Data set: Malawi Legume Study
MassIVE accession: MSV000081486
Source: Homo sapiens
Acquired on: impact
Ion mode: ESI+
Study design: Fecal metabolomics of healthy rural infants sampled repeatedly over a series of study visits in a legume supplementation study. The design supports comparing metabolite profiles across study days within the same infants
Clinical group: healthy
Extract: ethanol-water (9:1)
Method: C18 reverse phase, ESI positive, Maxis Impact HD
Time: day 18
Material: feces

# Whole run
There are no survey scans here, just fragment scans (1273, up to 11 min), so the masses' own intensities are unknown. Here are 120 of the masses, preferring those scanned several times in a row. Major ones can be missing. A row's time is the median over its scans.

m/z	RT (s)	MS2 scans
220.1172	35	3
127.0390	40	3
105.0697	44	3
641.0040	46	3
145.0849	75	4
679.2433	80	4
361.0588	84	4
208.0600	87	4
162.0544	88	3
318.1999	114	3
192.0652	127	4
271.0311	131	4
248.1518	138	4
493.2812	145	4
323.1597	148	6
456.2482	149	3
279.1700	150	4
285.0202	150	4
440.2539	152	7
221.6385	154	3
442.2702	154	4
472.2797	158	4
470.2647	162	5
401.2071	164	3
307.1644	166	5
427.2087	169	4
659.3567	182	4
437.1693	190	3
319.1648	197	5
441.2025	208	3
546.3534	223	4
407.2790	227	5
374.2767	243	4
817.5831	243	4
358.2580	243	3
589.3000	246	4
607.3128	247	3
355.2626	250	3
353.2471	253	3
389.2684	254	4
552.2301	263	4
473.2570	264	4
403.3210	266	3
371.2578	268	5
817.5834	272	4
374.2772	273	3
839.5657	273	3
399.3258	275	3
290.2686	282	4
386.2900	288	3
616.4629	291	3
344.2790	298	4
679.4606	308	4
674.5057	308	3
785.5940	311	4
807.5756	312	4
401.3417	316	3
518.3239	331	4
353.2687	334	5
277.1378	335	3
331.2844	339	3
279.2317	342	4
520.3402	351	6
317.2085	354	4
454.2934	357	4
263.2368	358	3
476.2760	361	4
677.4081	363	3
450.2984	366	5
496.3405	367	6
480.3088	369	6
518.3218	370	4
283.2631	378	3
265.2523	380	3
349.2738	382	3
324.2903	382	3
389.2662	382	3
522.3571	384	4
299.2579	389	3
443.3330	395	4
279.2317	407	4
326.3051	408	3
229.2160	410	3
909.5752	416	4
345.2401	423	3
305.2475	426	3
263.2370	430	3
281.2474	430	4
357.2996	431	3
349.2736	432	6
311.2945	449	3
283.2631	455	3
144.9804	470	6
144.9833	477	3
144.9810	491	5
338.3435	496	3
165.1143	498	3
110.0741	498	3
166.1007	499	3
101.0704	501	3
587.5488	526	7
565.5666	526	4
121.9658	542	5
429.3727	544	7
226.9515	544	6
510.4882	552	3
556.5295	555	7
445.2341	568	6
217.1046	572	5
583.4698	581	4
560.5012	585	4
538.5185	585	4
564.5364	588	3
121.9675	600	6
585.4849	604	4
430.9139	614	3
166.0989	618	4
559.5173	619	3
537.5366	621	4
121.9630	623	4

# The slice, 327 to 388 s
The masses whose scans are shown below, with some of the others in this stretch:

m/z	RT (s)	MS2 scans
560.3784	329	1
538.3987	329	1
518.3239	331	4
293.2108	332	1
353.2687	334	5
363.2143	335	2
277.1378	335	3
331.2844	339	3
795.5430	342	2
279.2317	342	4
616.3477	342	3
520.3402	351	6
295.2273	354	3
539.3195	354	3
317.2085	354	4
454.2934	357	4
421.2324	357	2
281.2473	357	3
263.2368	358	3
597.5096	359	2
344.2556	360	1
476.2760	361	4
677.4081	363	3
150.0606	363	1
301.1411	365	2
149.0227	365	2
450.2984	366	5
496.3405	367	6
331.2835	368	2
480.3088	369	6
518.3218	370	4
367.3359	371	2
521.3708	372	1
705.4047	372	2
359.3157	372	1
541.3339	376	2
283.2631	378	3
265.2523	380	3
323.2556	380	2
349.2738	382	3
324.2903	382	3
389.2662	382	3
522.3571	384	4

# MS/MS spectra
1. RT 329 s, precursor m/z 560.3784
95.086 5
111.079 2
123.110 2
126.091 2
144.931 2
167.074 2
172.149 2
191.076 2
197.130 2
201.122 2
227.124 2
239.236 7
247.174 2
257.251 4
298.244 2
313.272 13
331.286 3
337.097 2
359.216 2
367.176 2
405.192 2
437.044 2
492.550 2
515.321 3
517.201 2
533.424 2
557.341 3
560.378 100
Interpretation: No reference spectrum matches. No confident formula. Mass differences fit C2H7N to 515.321. Fragments with one fitting formula: 95.086 C7H11+.

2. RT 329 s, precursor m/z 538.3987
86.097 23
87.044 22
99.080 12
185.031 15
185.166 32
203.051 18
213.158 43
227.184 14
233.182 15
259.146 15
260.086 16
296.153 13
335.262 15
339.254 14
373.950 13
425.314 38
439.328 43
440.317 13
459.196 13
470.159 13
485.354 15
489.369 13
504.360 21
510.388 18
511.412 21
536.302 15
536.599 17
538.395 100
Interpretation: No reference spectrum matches. No confident formula. Fragments with one fitting formula: 87.044 C4H7O2+, 86.097 C5H12N+.

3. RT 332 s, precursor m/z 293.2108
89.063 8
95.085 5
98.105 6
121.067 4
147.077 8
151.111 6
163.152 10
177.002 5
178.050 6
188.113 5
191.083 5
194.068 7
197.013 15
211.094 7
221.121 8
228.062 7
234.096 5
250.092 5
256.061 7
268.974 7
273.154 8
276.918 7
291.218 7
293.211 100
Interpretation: Composition C18H29O3+; not identified further. This scan alone may not settle the call.

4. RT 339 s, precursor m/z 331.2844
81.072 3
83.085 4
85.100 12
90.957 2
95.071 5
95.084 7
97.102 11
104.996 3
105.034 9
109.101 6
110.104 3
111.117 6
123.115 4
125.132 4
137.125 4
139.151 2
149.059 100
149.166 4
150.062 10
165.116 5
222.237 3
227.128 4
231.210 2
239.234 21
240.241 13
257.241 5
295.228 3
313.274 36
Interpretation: Composition C19H39O4+; not identified further. This scan alone may not settle the call.

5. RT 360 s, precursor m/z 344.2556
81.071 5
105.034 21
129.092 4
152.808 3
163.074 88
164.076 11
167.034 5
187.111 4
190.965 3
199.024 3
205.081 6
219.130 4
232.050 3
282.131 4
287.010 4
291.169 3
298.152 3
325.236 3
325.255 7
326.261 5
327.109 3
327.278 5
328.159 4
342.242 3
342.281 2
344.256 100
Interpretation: Composition C20H35NNaO2+; not identified further. This ion alone may not settle the call.

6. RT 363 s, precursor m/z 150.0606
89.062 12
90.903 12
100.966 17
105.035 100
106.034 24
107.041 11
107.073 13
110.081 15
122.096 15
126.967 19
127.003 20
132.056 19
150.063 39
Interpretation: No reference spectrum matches. No confident formula.

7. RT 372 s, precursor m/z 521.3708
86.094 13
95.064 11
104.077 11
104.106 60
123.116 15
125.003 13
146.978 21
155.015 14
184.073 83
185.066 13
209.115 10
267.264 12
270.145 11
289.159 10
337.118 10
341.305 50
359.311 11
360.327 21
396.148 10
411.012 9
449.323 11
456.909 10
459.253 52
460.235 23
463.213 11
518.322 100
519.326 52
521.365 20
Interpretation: Best ion formula, uncertain: C26H54N2O6P+.

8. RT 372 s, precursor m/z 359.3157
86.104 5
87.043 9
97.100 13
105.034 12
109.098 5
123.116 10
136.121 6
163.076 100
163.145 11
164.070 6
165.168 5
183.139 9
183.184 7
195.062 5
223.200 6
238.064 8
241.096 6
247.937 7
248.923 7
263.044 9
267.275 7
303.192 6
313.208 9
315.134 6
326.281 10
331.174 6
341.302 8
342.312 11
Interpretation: Composition C21H43O4+; not identified further.

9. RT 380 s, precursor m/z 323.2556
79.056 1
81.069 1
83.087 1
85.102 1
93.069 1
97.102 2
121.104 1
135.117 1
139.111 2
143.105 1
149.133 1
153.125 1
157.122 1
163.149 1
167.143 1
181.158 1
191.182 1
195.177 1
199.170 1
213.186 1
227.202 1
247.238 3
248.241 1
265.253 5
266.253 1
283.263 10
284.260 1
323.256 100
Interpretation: Best ion formula, uncertain: C18H36NaO3+. Estimated probability 0.85.
Peaks:
81.069 C6H9+
85.102 C6H13+
93.069 C7H9+
97.102 C7H13+
135.117 C10H15+
139.111 C9H15O+
149.133 C11H17+
153.125 C8H18NaO+
157.122 C9H17O2+
163.149 C12H19+
167.143 C11H19O+
181.158 C12H21O+
199.170 C12H23O2+
213.186 C13H25O2+
227.202 C14H27O2+ (loss of C4H9NaO)
265.253 C18H33O+
283.263 C18H35O2+ (loss of HNaO)
323.256 C18H36NaO3+ (precursor)

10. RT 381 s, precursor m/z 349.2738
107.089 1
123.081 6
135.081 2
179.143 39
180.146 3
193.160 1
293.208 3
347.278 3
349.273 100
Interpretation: Tentatively 12,15-Epoxy-13,14-dimethyleicosa-10,12,14-trienoic acid, CCCCCc1oc(C=CCCCCCCCCC(=O)O)c(C)c1C or a related isomer (C22H36O3, [M+H]+). Estimated probability 0.51.
Structure candidates for C22H36O3 [M+H]+, most likely first:
12,15-Epoxy-13,14-dimethyleicosa-10,12,14-trienoic acid, CCCCCc1oc(C=CCCCCCCCCC(=O)O)c(C)c1C, p=31%
10-(4-octylfuran-3-yl)dec-8-enoic acid, CCCCCCCCc1cocc1CC=CCCCCCCC(=O)O, p=4%
other, p=65%
Peaks:
123.081 C8H11O+
135.081 C9H11O+
179.143 C12H19O+
349.273 C22H37O3+ (precursor)

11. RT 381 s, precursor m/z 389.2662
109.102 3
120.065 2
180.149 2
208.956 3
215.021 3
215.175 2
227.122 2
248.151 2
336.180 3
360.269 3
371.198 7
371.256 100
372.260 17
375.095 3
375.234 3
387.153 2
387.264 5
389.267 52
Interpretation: Best ion formula, uncertain: C24H37O4+. This scan alone may not settle the call.

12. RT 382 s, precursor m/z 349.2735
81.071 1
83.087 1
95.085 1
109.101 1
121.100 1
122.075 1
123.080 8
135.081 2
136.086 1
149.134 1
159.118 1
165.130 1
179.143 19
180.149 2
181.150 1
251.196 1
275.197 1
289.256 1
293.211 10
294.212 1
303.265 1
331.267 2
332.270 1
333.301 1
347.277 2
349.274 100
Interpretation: Likely formula C22H36O3 ([M+H]+, ion C22H37O3+). Estimated probability 0.78.
Structure candidates for C22H36O3 [M+H]+, most likely first:
CCCC=Cc1oc(CCCCCCCCCCC(=O)O)c(C)c1C, p=41%
other, p=59%
Peaks:
109.101 C8H13+
123.080 C8H11O+
135.081 C9H11O+
179.143 C12H19O+
293.211 C18H29O3+ (loss of C4H8)
349.274 C22H37O3+ (precursor)

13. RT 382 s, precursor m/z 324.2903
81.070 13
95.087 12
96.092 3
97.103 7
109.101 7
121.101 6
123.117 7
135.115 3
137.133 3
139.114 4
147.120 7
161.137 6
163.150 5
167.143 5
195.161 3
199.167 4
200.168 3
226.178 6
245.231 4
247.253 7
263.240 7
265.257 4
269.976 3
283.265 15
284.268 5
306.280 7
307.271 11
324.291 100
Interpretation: Composition C20H38NO2+; not identified further. This scan alone may not settle the call.

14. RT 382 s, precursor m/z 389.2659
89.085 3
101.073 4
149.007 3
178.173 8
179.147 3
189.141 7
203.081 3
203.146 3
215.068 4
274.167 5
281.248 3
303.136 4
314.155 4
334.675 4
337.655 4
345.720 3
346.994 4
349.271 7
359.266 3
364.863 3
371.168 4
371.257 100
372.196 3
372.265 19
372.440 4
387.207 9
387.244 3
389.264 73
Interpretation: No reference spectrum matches. Formula candidates: C22H38NaO4+, score 0.82. Top candidate: [M+Na]+ of C22H38O4. Mass differences fit H2O to 371.257.

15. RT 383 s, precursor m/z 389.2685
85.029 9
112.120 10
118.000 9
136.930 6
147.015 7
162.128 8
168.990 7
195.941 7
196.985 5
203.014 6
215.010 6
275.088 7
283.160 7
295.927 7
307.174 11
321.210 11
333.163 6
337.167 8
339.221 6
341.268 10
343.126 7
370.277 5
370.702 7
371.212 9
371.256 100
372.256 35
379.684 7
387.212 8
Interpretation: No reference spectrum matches. No confident formula. Fragments with one fitting formula: 162.128 C11H16N+, 85.029 C4H5O2+.

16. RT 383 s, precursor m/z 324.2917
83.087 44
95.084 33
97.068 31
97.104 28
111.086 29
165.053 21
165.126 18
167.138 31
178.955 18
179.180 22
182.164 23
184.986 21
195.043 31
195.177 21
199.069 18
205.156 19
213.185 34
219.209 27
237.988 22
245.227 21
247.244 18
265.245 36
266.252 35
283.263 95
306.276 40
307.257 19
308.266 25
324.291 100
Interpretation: Composition C20H38NO2+; not identified further. This scan alone may not settle the call.

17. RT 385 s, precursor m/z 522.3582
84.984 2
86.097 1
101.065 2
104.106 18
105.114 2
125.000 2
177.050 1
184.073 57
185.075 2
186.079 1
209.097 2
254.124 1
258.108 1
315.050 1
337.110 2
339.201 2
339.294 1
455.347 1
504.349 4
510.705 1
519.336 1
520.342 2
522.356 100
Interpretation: Composition C26H53NO7P+; not identified further. Estimated probability 0.96. Likely class: Glycerophospholipids. This scan alone may not settle the call.
Peaks:
104.106 C5H14NO+
184.073 C5H15NO4P+
522.356 C26H53NO7P+ (precursor)

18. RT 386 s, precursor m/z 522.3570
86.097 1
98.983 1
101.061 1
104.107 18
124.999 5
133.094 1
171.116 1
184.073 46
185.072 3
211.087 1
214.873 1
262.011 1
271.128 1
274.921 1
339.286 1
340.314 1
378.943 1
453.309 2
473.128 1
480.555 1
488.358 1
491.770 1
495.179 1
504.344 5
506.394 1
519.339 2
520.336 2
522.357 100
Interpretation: lysophosphatidylcholine; LPC 18:1; C26H52NO7P; [M+H]+. Double-bond position and branching are not determined.
Peaks:
104.107 C5H14NO+
124.999 C2H6O4P+
184.073 C5H15NO4P+
504.344 C26H51NO6P+ (loss of H2O)
522.357 C26H53NO7P+ (precursor)

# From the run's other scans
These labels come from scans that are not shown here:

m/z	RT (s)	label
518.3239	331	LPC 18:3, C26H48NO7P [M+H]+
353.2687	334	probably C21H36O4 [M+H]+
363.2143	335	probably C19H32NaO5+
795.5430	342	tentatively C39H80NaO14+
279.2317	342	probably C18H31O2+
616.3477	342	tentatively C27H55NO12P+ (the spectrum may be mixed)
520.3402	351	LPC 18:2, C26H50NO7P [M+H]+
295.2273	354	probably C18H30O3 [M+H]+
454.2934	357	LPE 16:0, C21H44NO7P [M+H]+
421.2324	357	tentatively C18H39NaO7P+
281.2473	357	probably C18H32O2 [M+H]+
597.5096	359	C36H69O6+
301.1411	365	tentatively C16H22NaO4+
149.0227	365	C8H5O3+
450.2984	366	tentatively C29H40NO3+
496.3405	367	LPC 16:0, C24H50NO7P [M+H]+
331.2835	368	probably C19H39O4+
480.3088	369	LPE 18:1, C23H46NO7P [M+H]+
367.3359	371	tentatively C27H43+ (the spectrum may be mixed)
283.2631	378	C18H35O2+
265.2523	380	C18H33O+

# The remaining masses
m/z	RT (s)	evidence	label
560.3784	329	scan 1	unknown
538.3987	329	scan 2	unknown
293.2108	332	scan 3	probably C18H29O3+
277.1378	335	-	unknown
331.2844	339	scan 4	probably C19H39O4+
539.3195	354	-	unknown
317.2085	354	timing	probably [M+Na]+ of the molecule that gives 295.2273 (C18H30O3)
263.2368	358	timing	probably [M+H-H2O]+ of the molecule that gives 281.2473 (C18H32O2)
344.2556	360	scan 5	probably C20H35NNaO2+
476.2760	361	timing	probably [M+Na]+ of the molecule that gives 454.2934 (LPE 16:0)
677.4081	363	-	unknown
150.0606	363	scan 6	unknown
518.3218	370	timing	probably [M+Na]+ of the molecule that gives 496.3405 (LPC 16:0)
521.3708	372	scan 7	tentatively C26H54N2O6P+
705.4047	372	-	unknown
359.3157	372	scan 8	probably C21H43O4+
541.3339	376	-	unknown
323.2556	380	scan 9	tentatively C18H36NaO3+
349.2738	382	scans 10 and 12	tentatively 12,15-Epoxy-13,14-dimethyleicosa-10,12,14-trienoic acid or an isomer, C22H36O3 [M+H]+
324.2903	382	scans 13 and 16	probably C20H38NO2+
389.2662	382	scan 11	tentatively C24H37O4+
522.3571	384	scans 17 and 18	LPC 18:1, C26H52NO7P [M+H]+

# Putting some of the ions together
- At 354 s, 2 masses probably come from one molecule, C18H30O3: 295.2273 [M+H]+ and 317.2085 [M+Na]+.
- At 357 s, 2 masses probably come from one molecule, LPE 16:0 (C21H44NO7P): 454.2934 [M+H]+ and 476.2760 [M+Na]+.
- At 357 s, 2 masses probably come from one molecule, C18H32O2: 281.2473 [M+H]+ and 263.2368 [M+H-H2O]+.
- At 367 s, 2 masses probably come from one molecule, LPC 16:0 (C24H50NO7P): 496.3405 [M+H]+ and 518.3218 [M+Na]+.